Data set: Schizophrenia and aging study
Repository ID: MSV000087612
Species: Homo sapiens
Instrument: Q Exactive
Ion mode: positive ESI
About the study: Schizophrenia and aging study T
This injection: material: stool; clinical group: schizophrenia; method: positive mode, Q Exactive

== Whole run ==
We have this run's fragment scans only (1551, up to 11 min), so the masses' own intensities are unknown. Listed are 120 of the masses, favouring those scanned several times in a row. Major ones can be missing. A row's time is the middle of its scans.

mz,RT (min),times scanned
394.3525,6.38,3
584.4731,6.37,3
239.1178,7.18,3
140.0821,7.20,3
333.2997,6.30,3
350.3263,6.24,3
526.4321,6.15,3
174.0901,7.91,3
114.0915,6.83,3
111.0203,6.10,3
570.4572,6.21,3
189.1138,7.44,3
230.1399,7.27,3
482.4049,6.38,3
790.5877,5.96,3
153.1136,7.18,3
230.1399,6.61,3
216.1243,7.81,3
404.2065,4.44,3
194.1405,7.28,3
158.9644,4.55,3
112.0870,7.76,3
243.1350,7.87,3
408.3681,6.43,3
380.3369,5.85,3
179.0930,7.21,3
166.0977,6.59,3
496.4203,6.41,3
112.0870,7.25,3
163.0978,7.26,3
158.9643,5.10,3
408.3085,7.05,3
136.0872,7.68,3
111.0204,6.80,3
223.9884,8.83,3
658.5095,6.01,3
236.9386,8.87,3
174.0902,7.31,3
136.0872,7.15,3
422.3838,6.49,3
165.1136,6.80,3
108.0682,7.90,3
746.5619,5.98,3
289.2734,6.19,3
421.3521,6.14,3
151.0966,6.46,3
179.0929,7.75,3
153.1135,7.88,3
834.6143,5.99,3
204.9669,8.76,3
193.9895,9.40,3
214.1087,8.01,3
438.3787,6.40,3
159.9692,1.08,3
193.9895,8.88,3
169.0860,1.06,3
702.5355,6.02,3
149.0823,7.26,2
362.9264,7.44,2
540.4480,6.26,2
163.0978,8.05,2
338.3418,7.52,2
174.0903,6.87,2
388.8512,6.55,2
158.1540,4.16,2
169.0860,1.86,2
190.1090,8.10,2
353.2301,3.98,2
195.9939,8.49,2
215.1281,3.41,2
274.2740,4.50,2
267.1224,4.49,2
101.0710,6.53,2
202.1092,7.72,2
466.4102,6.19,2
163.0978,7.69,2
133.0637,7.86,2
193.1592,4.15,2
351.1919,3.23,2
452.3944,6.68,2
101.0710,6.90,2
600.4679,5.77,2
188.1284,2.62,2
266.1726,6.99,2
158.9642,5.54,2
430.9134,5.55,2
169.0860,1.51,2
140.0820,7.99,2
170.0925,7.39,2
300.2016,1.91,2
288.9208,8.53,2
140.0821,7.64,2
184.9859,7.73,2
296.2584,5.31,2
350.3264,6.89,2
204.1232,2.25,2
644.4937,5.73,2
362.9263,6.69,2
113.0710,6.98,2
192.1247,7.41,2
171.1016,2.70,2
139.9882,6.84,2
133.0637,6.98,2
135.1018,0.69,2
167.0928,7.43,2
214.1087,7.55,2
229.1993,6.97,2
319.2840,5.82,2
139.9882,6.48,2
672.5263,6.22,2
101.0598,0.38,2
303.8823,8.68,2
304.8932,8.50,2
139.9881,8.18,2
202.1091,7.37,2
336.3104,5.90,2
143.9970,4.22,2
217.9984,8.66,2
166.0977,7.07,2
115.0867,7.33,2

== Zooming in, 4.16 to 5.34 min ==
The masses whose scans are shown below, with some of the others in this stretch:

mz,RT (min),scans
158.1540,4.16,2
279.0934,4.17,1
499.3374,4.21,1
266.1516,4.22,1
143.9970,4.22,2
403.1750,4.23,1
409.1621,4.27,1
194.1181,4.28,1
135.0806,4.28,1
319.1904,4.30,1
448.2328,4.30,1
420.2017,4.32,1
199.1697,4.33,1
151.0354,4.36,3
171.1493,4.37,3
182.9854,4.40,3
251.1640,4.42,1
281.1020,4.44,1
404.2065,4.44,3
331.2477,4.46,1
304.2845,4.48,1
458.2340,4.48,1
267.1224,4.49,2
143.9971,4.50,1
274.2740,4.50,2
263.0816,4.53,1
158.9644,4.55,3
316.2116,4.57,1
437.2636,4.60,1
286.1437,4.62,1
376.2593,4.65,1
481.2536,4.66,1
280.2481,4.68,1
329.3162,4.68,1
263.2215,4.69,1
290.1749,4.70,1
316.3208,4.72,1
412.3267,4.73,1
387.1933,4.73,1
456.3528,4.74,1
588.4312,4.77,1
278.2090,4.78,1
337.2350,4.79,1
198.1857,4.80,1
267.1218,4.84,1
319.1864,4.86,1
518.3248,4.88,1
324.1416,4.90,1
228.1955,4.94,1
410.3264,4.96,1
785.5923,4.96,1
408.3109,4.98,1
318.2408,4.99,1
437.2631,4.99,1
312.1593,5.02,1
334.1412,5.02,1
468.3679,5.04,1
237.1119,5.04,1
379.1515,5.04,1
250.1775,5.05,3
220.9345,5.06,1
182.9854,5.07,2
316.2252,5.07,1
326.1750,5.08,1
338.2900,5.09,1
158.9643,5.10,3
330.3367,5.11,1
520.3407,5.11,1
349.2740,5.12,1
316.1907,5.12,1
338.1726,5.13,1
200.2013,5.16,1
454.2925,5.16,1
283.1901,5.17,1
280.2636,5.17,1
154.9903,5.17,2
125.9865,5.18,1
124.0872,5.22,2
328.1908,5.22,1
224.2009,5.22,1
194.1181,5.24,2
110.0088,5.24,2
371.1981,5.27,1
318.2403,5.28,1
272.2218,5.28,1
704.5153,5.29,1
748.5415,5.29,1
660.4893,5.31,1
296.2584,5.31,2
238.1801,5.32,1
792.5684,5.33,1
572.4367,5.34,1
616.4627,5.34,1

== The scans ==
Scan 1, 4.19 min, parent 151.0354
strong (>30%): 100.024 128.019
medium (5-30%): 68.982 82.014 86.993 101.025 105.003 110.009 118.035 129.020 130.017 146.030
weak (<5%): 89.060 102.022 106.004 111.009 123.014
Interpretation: Reads as magnesium adduct ion (MgC5H7N2O2+). Confidence 0.79.

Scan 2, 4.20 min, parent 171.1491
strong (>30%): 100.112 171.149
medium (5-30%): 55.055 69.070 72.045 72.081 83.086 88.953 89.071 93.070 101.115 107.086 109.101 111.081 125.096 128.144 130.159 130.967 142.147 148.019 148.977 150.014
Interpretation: Ion C9H19N2O+, likely [M+H]+ of C9H18N2O; structure open. Confidence 0.84.
Peaks: m/z 171.149 C9H19N2O+ (precursor); m/z 128.144 C8H18N+ (HNCO lost); m/z 125.096 C8H13O+ (CH6N2 lost); m/z 111.081 C7H11O+ (C2H8N2 lost); m/z 109.101 C8H13+ (CH6N2O lost); m/z 107.086 C8H11+; m/z 100.112 C6H14N+ (C3H5NO lost); m/z 93.070 C7H9+; m/z 89.071 C3H9N2O+ (C6H10 lost); m/z 83.086 C6H11+ (C3H8N2O lost); m/z 72.081 C4H10N+ (C5H9NO lost); m/z 72.045 C3H6NO+ (C6H13N lost); m/z 69.070 C5H9+; m/z 55.055 C4H7+

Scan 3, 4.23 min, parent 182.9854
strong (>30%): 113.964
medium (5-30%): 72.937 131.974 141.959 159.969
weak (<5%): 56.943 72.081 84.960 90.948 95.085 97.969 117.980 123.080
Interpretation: Likely inorganic or metal-containing ion. Confidence 0.80.

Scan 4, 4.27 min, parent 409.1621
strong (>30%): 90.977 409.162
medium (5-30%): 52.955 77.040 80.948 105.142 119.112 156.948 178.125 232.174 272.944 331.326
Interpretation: The ion is C22H26NaO6+. A better scan would help confirm this.

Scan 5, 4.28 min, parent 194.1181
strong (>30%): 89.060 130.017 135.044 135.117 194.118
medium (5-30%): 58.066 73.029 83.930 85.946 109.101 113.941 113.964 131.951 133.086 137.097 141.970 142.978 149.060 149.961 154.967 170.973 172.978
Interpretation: The ion is C11H16NO2+. A better scan would help confirm this.

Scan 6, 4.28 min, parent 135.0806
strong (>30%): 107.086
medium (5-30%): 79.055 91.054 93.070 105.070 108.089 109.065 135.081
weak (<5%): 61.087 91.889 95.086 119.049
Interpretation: Ion C9H11O+, likely [M+H]+ of C9H10O; structure open. Confidence 0.88.
Chance of each structure for C9H10O [M+H]+: 3,4-Dimethylbenzaldehyde, Cc1ccc(C=O)cc1C: 0.15; 2,4-Dimethylbenzaldehyde, Cc1ccc(C=O)c(C)c1: 0.07; 3,5-Dimethylbenzaldehyde, Cc1cc(C)cc(C=O)c1: 0.04; none of these: 0.74
Peaks: m/z 135.081 C9H11O+ (precursor); m/z 119.049 C8H7O+ (CH4 lost); m/z 109.065 C7H9O+ (C2H2 lost); m/z 107.086 C8H11+ (CO lost); m/z 105.070 C8H9+ (CH2O lost); m/z 93.070 C7H9+ (C2H2O lost); m/z 91.054 C7H7+ (C2H4O lost); m/z 79.055 C6H7+ (C3H4O lost)

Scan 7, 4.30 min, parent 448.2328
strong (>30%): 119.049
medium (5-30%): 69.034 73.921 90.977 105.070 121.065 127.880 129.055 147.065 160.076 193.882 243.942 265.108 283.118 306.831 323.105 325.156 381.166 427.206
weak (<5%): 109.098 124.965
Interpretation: Best ion formula, uncertain: C24H34NO7+. Confidence 0.64.
Peaks: m/z 283.118 C14H19O6+; m/z 265.108 C14H17O5+; m/z 160.076 C10H10NO+; m/z 147.065 C6H11O4+; m/z 129.055 C6H9O3+; m/z 121.065 C8H9O+; m/z 119.049 C8H7O+; m/z 105.070 C8H9+; m/z 69.034 C4H5O+

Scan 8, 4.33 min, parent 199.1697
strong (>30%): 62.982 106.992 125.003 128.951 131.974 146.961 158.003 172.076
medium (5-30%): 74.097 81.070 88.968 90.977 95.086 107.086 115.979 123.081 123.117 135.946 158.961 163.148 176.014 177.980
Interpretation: Ion C12H23O2+, likely [M+H]+ of C12H22O2; structure open. Much of the strong signal is not assigned to this ion.

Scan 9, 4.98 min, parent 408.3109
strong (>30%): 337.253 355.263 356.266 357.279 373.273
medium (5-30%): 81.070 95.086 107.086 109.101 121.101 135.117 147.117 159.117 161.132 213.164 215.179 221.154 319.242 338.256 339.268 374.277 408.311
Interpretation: [M+NH4]+ of C24H38O4; a weak lead is 7alpha-hydroxy-3-oxo-5beta-cholan-24-oate, CC(CCC(=O)O)C1CCC2C3C(O)CC4CC(=O)CCC4(C)C3CCC12C or something close to it. Confidence 0.69.
Chance of each structure for C24H38O4 [M+NH4]+: 7alpha-hydroxy-3-oxo-5beta-cholan-24-oate, CC(CCC(=O)O)C1CCC2C3C(O)CC4CC(=O)CCC4(C)C3CCC12C: 0.42; 12alpha-hydroxy-3-oxo-5beta-cholan-24-oate, CC(CCC(=O)O)C1CCC2C3CCC4CC(=O)CCC4(C)C3CC(O)C12C: 0.24; 3beta-Hydroxy-11-oxo-5beta-cholan-24-oic Acid, CC(CCC(=O)O)C1CCC2C3CCC4CC(O)CCC4(C)C3C(=O)CC12C: 0.06; CC(CCC(=O)O)C1CCC2C3CC(=O)C4CC(O)CCC4(C)C3CCC12C: 0.05; none of these: 0.23
Peaks: m/z 408.311 C24H42NO4+ (precursor); m/z 373.273 C24H37O3+ (H2O + NH3 lost); m/z 355.263 C24H35O2+ (2 H2O + NH3 lost); m/z 337.253 C24H33O+; m/z 319.242 C24H31+; m/z 221.154 C14H21O2+; m/z 215.179 C16H23+; m/z 213.164 C16H21+; m/z 161.132 C12H17+; m/z 159.117 C12H15+; m/z 147.117 C11H15+; m/z 135.117 C10H15+; m/z 121.101 C9H13+; m/z 109.101 C8H13+; m/z 107.086 C8H11+; m/z 95.086 C7H11+; m/z 81.070 C6H9+

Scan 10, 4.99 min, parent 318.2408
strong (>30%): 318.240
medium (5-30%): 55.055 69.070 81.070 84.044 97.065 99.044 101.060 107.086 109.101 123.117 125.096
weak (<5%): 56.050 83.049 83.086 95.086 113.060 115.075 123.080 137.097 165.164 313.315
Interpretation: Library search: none. No confident formula. Small ions: 165.164 C12H21+, 137.097 C9H13O+, 125.096 C8H13O+, 123.117 C9H15+, 123.080 C8H11O+, 115.075 C6H11O2+, 113.060 C6H9O2+, 109.101 C8H13+, 107.086 C8H11+, 101.060 C5H9O2+, 99.044 C5H7O2+, 97.065 C6H9O+, 95.086 C7H11+, 84.044 C4H6NO+, 83.086 C6H11+, 83.049 C5H7O+, 81.070 C6H9+, 69.070 C5H9+, 56.050 C3H6N+, 55.055 C4H7+. Possible markers: 84.044 (glutamate or glutamine fragment).

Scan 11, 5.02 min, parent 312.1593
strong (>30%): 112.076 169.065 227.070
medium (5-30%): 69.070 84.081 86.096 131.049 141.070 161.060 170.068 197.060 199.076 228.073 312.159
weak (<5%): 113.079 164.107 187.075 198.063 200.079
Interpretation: [M+H]+ of C19H21NO3, probably Piperettine, O=C(C=CC=CC=Cc1ccc2c(c1)OCO2)N1CCCCC1. Confidence 0.72.
Chance of each structure for C19H21NO3 [M+H]+: Piperettine, O=C(C=CC=CC=Cc1ccc2c(c1)OCO2)N1CCCCC1: 0.72; none of these: 0.28
Peaks: m/z 312.159 C19H22NO3+ (precursor); m/z 227.070 C14H11O3+ (*C(=O)C=CC=CC=Cc1ccc2c(c1)OCO2); m/z 199.076 C13H11O2+ (*C=CC=CC=Cc1ccc2c(c1)OCO2); m/z 197.060 C13H9O2+; m/z 169.065 C12H9O+; m/z 164.107 C10H14NO+ (*C=CC=CC(=O)N1CCCCC1); m/z 161.060 C10H9O2+; m/z 141.070 C11H9+; m/z 131.049 C9H7O+; m/z 112.076 C6H10NO+ (*C(=O)N1CCCCC1); m/z 86.096 C5H12N+ (*N1CCCCC1); m/z 84.081 C5H10N+ tetrahydropyridinium (piperidine type); m/z 69.070 C5H9+

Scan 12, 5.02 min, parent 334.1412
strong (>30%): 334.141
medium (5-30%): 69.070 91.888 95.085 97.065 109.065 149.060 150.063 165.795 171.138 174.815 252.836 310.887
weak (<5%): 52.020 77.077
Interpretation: Elutes with scan 11, and the two masses fit one molecule, C19H21NO3, as [M+H]+ there and [M+Na]+ here. So this ion is probably C19H21NNaO3+.

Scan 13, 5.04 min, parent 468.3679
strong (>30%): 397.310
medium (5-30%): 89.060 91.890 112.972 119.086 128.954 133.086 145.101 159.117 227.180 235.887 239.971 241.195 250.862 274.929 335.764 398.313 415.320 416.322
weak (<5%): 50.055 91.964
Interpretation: Likely trihydroxycholestanoic acid, CC(CCCC(C)C1CCC2C3C(O)CC4CC(O)CCC4(C)C3CC(O)C12C)C(=O)O or a close isomer (C27H46O5, [M+NH4]+). Confidence 0.74.
Chance of each structure for C27H46O5 [M+NH4]+: trihydroxycholestanoic acid, CC(CCCC(C)C1CCC2C3C(O)CC4CC(O)CCC4(C)C3CC(O)C12C)C(=O)O: 0.42; CCC1C(O)C2C(CC(O)C3(C)C(C(C)CC(C)C(=O)O)CCC23)C2(C)CCC(O)CC12: 0.09; 3alpha,7alpha,24-trihydroxy-5beta-cholestan-26-oic acid, CC(CCC(O)C(C)C(=O)O)C1CCC2C3C(O)CC4CC(O)CCC4(C)C3CCC12C: 0.06; 1beta,3alpha,7alpha-trihydroxy-5beta-cholestan-26-oic acid, CC(CCCC(C)C1CCC2C3C(O)CC4CC(O)CC(O)C4(C)C3CCC12C)C(=O)O: 0.05; CCCC1C(O)C2C(CC(O)C3(C)C(C(C)CCC(=O)O)CCC23)C2(C)CCC(O)CC12: 0.05; none of these: 0.33
Peaks: m/z 397.310 C27H41O2+; m/z 241.195 C18H25+; m/z 227.180 C17H23+; m/z 159.117 C12H15+; m/z 145.101 C11H13+; m/z 119.086 C9H11+

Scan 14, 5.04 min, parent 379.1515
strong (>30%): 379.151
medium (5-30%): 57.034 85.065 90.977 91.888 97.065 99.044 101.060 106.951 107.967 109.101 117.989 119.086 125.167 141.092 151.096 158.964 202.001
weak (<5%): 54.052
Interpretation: Ion C21H24NaO5+, likely [M+Na]+ of C21H24O5; structure open. A better scan would help confirm this. Confidence 0.77.
Peaks: m/z 379.151 C21H24NaO5+ (precursor); m/z 151.096 C6H15O4+; m/z 141.092 C8H13O2+; m/z 119.086 C9H11+; m/z 109.101 C8H13+; m/z 101.060 C5H9O2+; m/z 99.044 C5H7O2+; m/z 97.065 C6H9O+; m/z 85.065 C5H9O+; m/z 57.034 C3H5O+

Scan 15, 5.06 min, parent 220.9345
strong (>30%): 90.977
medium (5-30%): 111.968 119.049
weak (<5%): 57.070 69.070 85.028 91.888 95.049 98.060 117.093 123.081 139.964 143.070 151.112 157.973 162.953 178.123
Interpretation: Likely inorganic or metal-containing ion. Confidence 0.80.

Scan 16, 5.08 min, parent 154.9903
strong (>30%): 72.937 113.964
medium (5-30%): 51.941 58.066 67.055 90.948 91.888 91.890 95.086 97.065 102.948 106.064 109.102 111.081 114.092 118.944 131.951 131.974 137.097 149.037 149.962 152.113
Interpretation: Reads as iron adduct ion (FeC4H7N2O+). Confidence 0.96.

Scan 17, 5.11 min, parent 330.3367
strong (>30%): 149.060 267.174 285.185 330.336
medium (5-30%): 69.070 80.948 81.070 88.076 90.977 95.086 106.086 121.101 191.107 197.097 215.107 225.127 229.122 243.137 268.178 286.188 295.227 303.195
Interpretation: Ion C20H44NO2+, likely [M+NH4]+ of C20H40O2; structure open. Much of the strong signal is not assigned to this ion.

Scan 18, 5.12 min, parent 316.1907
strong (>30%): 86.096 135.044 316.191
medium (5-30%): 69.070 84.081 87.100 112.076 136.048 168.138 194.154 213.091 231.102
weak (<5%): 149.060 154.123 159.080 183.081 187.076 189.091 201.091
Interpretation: C19H25NO3, [M+H]+: piperettine or an isomer (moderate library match). C1CCN(C(=O)CCCCC=Cc2ccc3c(c2)OCO3)CC1.
Peaks: m/z 316.191 C19H26NO3+ (precursor); m/z 231.102 C14H15O3+ (C5H11N lost); m/z 213.091 C14H13O2+; m/z 194.154 C12H20NO+; m/z 189.091 C12H13O2+; m/z 187.076 C12H11O2+; m/z 135.044 C8H7O2+; m/z 112.076 C6H10NO+; m/z 86.096 C5H12N+; m/z 84.081 C5H10N+

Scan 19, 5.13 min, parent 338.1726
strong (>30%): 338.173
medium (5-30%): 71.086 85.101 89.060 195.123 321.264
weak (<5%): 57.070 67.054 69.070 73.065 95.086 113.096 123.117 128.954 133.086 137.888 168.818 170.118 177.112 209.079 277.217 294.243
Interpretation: Elutes with scan 18, and together they fit one molecule, C19H25NO3, as [M+H]+ there and [M+Na]+ here. Without that clue: Best ion formula, uncertain: C16H29KNO4+. This ion alone may not settle the call. Confidence 0.60.
Peaks: m/z 338.173 C16H29KNO4+ (precursor); m/z 170.118 C9H16NO2+; m/z 123.117 C9H15+; m/z 113.096 C7H13O+; m/z 95.086 C7H11+; m/z 85.101 C6H13+; m/z 73.065 C4H9O+; m/z 71.086 C5H11+; m/z 69.070 C5H9+; m/z 67.054 C5H7+; m/z 57.070 C4H9+

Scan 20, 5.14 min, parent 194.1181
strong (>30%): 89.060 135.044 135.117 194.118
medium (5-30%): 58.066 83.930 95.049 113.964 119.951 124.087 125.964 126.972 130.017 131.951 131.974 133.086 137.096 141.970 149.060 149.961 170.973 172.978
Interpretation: Ion C11H16NO2+, likely [M+H]+ of C11H15NO2; structure open. A better scan would help confirm this. Confidence 0.71.
Peaks: m/z 194.118 C11H16NO2+ (precursor); m/z 149.060 C9H9O2+ (C2H7N lost); m/z 137.096 C9H13O+ (C2H3NO lost); m/z 135.117 C10H15+ (CHNO2 lost); m/z 135.044 C8H7O2+ (C3H9N lost); m/z 95.049 C6H7O+ (C5H9NO lost); m/z 58.066 C3H8N+

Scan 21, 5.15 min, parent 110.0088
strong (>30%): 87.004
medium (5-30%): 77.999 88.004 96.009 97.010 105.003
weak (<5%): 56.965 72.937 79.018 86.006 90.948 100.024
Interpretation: Reads as magnesium adduct ion (MgC3H4NO2+). Confidence 0.94.

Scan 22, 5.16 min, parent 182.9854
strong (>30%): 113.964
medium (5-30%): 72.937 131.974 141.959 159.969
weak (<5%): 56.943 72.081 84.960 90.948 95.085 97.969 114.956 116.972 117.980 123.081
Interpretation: Likely inorganic or metal-containing ion. Confidence 0.80.

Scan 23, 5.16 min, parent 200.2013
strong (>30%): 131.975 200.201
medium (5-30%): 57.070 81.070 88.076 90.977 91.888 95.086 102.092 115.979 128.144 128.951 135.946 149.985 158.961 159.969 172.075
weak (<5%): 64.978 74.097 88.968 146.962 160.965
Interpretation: Best ion formula, uncertain: C12H26NO+.

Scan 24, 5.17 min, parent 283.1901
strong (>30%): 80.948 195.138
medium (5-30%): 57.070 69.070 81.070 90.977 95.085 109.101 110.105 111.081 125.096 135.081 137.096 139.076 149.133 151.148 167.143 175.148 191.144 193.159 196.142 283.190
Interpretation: Ion C16H27O4+, likely [M+H]+ of C16H26O4; structure open. Confidence 0.85.
Peaks: m/z 283.190 C16H27O4+ (precursor); m/z 195.138 C12H19O2+ (C4H8O2 lost); m/z 193.159 C13H21O+ (C3H6O3 lost); m/z 191.144 C13H19O+ (C3H8O3 lost); m/z 175.148 C13H19+; m/z 167.143 C11H19O+; m/z 151.148 C11H19+; m/z 149.133 C11H17+; m/z 139.076 C8H11O2+; m/z 137.096 C9H13O+; m/z 135.081 C9H11O+; m/z 125.096 C8H13O+; m/z 111.081 C7H11O+; m/z 109.101 C8H13+; m/z 95.085 C7H11+; m/z 81.070 C6H9+; m/z 69.070 C5H9+; m/z 57.070 C4H9+

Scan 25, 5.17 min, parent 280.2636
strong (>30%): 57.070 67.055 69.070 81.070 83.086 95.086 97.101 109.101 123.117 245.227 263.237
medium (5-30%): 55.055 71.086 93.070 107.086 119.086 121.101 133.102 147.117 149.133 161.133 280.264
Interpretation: The ion is C18H34NO+. Confidence 1.00.
Peaks: m/z 280.264 C18H34NO+ (precursor); m/z 263.237 C18H31O+ (NH3 lost); m/z 245.227 C18H29+ (H2O + NH3 lost); m/z 149.133 C11H17+; m/z 147.117 C11H15+; m/z 133.102 C10H13+; m/z 123.117 C9H15+; m/z 121.101 C9H13+; m/z 119.086 C9H11+; m/z 109.101 C8H13+; m/z 107.086 C8H11+; m/z 97.101 C7H13+; m/z 95.086 C7H11+; m/z 93.070 C7H9+; m/z 83.086 C6H11+; m/z 81.070 C6H9+; m/z 71.086 C5H11+; m/z 69.070 C5H9+; m/z 67.055 C5H7+; m/z 57.070 C4H9+; m/z 55.055 C4H7+

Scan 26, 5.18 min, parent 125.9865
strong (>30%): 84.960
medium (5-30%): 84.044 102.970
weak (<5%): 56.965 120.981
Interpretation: Reads as calcium adduct ion (CaC3H4NO2+). Confidence 0.65.

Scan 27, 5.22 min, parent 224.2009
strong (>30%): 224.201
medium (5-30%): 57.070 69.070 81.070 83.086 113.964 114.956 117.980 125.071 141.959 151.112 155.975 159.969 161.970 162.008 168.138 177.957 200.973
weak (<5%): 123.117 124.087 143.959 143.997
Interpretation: The ion is C14H26NO+.

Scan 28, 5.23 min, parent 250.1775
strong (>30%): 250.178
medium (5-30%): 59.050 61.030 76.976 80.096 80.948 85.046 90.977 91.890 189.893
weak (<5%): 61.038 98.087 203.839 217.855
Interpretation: The ion is C13H25NNaO2+. This ion alone may not settle the call.

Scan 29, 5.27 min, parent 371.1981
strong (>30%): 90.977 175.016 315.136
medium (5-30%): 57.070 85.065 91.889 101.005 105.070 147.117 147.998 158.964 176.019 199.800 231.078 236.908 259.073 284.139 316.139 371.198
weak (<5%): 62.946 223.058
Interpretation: Best ion formula, uncertain: C19H32O5P+. This ion alone may not settle the call. Confidence 0.72.
Peaks: m/z 371.198 C19H32O5P+ (precursor); m/z 315.136 C15H24O5P+ (C4H8 lost); m/z 259.073 C11H16O5P+; m/z 231.078 C10H16O4P+; m/z 175.016 C6H8O4P+; m/z 147.117 C11H15+; m/z 105.070 C8H9+; m/z 85.065 C5H9O+; m/z 57.070 C4H9+

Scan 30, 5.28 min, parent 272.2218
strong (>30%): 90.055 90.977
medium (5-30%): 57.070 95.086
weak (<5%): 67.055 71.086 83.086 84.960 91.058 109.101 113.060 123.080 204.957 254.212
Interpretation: Tentatively the lipid FA 12:0 amide of alanine (C15H29NO3, [M+H]+). Confidence 0.69.
Peaks: m/z 95.086 C7H11+; m/z 90.055 C3H8NO2+; m/z 57.070 C4H9+

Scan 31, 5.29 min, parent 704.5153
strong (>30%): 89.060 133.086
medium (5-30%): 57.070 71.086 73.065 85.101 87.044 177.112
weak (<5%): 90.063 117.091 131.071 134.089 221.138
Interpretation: [M+NH4]+ of C34H70O13; a weak lead is CCCCCCCCCCOCCOCCOCCOCCOCCOCCOCCOCCOCCOCCOCCOCCO or something close to it. Confidence 0.58. Likely class: Organooxygen compounds.
Peaks: m/z 177.112 C8H17O4+; m/z 133.086 C6H13O3+; m/z 89.060 C4H9O2+; m/z 87.044 C4H7O2+; m/z 85.101 C6H13+; m/z 73.065 C4H9O+; m/z 71.086 C5H11+; m/z 57.070 C4H9+

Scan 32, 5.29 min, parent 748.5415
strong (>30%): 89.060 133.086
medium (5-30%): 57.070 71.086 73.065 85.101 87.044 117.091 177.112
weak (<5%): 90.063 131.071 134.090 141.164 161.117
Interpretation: [M+NH4]+ of C36H74O14; a weak lead is CCCCCCCCCCOCCOCCOCCOCCOCCOCCOCCOCCOCCOCCOCCOCCOCCO or something close to it. Confidence 0.60.
Peaks: m/z 177.112 C8H17O4+; m/z 133.086 C6H13O3+; m/z 117.091 C6H13O2+; m/z 89.060 C4H9O2+; m/z 87.044 C4H7O2+; m/z 85.101 C6H13+; m/z 73.065 C4H9O+; m/z 71.086 C5H11+; m/z 57.070 C4H9+

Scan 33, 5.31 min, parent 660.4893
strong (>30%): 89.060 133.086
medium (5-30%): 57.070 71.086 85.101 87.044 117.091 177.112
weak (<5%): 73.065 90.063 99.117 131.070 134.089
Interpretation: [M+NH4]+ of C32H66O12; a weak lead is CCCCCCCCCCOCCOCCOCCOCCOCCOCCOCCOCCOCCOCCOCCO or something close to it. Confidence 0.61.
Peaks: m/z 177.112 C8H17O4+; m/z 133.086 C6H13O3+; m/z 117.091 C6H13O2+; m/z 89.060 C4H9O2+; m/z 87.044 C4H7O2+; m/z 85.101 C6H13+; m/z 73.065 C4H9O+; m/z 71.086 C5H11+; m/z 57.070 C4H9+

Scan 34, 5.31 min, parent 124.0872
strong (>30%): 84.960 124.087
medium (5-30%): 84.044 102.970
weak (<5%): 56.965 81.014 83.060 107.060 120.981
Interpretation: Best ion formula, uncertain: C6H10N3+. This spectrum alone may not be enough to confirm it.

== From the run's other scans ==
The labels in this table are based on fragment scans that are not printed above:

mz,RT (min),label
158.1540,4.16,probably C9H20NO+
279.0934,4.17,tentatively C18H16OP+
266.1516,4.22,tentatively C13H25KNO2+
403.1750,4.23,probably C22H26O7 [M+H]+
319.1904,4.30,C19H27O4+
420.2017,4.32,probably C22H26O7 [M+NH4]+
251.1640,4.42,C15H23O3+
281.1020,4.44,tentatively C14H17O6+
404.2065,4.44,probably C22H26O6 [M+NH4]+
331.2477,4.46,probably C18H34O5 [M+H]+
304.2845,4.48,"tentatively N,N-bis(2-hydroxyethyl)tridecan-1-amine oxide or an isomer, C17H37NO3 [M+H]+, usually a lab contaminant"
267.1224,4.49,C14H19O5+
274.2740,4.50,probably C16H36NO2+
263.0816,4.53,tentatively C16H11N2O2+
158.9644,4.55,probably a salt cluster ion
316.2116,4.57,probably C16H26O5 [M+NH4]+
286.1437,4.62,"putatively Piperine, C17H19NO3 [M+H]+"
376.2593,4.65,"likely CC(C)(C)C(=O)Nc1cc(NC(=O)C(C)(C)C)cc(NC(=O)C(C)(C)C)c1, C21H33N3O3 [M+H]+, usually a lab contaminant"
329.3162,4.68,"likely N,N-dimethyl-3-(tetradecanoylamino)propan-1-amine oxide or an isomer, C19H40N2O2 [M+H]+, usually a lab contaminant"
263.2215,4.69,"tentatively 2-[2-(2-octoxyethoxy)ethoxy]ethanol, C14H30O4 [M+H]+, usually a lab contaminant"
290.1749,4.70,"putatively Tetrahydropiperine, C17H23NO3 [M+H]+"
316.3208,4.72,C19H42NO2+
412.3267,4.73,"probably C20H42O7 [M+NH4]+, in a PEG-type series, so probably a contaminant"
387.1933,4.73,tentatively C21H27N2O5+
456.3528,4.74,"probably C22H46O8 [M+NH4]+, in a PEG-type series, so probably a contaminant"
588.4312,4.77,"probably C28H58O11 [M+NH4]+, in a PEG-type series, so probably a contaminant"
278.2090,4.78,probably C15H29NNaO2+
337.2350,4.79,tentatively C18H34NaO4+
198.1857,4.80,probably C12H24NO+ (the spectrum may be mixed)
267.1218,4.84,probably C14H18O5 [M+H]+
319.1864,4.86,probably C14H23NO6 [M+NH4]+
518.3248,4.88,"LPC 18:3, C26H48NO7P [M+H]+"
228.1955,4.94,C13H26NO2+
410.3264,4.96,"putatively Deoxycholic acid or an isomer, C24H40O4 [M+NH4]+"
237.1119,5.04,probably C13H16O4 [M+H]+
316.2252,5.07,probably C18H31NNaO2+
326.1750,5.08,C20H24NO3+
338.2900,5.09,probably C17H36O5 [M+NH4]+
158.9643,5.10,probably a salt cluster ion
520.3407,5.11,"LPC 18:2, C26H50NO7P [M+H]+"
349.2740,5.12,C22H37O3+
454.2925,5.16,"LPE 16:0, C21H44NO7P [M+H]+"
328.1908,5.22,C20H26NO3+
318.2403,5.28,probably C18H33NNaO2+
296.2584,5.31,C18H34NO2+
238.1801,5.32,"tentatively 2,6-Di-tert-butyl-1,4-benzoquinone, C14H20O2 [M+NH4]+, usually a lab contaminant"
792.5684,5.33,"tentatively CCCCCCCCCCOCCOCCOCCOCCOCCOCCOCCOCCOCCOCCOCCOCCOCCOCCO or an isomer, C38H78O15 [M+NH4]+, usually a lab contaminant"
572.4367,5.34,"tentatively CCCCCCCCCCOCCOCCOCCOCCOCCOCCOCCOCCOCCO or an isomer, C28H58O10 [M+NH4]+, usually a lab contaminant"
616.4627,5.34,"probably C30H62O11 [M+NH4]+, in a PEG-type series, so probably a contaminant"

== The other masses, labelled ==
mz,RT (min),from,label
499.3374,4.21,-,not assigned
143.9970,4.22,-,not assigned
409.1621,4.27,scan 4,probably C22H26NaO6+
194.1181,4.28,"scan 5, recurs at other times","probably C11H16NO2+ (perhaps background, or a peak's tail)"
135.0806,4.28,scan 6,probably C9H10O [M+H]+
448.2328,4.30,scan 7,tentatively C24H34NO7+
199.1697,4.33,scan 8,probably C12H22O2 [M+H]+ (the spectrum may be mixed)
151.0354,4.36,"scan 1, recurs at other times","probably a magnesium adduct ion (perhaps background, or a peak's tail)"
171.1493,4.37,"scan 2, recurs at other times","probably C9H18N2O [M+H]+ (perhaps background, or a peak's tail)"
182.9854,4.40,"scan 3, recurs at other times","probably an inorganic or metal-containing ion (perhaps background, or a peak's tail)"
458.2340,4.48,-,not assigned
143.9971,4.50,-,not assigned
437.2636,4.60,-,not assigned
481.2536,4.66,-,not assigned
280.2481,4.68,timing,"probably [M+NH4]+ of the molecule that gives 263.2215 (tentatively 2-[2-(2-octoxyethoxy)ethoxy]ethanol), usually a lab contaminant"
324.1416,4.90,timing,probably [M+Na]+ of the molecule that gives 319.1864 (C14H23NO6)
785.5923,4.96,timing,probably [2M+H]+ of the molecule that gives 410.3264 (putatively Deoxycholic acid or an isomer)
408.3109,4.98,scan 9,"tentatively 7alpha-hydroxy-3-oxo-5beta-cholan-24-oate or an isomer, C24H38O4 [M+NH4]+"
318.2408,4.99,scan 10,not assigned
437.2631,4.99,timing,probably [M+2Na-H]+ of the molecule that gives 410.3264 (putatively Deoxycholic acid or an isomer)
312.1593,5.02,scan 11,"likely Piperettine, C19H21NO3 [M+H]+"
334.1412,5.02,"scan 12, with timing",probably [M+Na]+ of the molecule that gives 312.1593 (likely Piperettine)
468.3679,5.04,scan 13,"likely trihydroxycholestanoic acid or an isomer, C27H46O5 [M+NH4]+"
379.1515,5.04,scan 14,probably C21H24O5 [M+Na]+
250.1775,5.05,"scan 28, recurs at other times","probably C13H25NNaO2+ (perhaps background, or a peak's tail)"
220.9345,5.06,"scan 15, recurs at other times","probably an inorganic or metal-containing ion (perhaps background, or a peak's tail)"
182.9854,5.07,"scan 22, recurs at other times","probably an inorganic or metal-containing ion (perhaps background, or a peak's tail)"
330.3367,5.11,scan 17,probably C20H40O2 [M+NH4]+ (the spectrum may be mixed)
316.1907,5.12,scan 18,"tentatively piperettine or an isomer, C19H25NO3 [M+H]+"
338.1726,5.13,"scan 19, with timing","tentatively C16H29KNO4+, though it may just be [M+Na]+ of the molecule that gives 316.1907 (tentatively piperettine or an isomer)"
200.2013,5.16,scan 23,tentatively C12H26NO+
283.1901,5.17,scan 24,probably C16H26O4 [M+H]+
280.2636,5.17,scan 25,C18H34NO+
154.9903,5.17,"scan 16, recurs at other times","probably an iron adduct ion (perhaps background, or a peak's tail)"
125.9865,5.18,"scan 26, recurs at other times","probably a calcium adduct ion (perhaps background, or a peak's tail)"
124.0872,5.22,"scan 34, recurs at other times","tentatively C6H10N3+ (perhaps background, or a peak's tail)"
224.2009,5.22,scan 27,probably C14H26NO+
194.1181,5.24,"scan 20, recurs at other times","probably C11H15NO2 [M+H]+ (perhaps background, or a peak's tail)"
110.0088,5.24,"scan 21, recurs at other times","probably a magnesium adduct ion (perhaps background, or a peak's tail)"
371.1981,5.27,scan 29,tentatively C19H32O5P+
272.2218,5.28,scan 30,"tentatively FA 12:0 amide of alanine, C15H29NO3 [M+H]+"
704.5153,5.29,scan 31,"tentatively CCCCCCCCCCOCCOCCOCCOCCOCCOCCOCCOCCOCCOCCOCCOCCO or an isomer, C34H70O13 [M+NH4]+, usually a lab contaminant"
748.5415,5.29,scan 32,"tentatively CCCCCCCCCCOCCOCCOCCOCCOCCOCCOCCOCCOCCOCCOCCOCCOCCO or an isomer, C36H74O14 [M+NH4]+, usually a lab contaminant"
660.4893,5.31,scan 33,"tentatively CCCCCCCCCCOCCOCCOCCOCCOCCOCCOCCOCCOCCOCCOCCO or an isomer, C32H66O12 [M+NH4]+, usually a lab contaminant"

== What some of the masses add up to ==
- At 4.69 min, 2 masses probably come from one molecule, tentatively 2-[2-(2-octoxyethoxy)ethoxy]ethanol (C14H30O4), usually a lab contaminant: 263.2215 [M+H]+ and 280.2481 [M+NH4]+.
- At 4.86 min, 2 masses probably come from one molecule, C14H23NO6: 319.1864 [M+NH4]+ and 324.1416 [M+Na]+.
- At 4.96 min, 3 masses probably come from one molecule, putatively Deoxycholic acid or an isomer (C24H40O4): 410.3264 [M+NH4]+, 437.2631 [M+2Na-H]+ and 785.5923 [2M+H]+.
- At 5.02 min, 2 masses probably come from one molecule, likely Piperettine (C19H21NO3): 312.1593 [M+H]+ and 334.1412 [M+Na]+.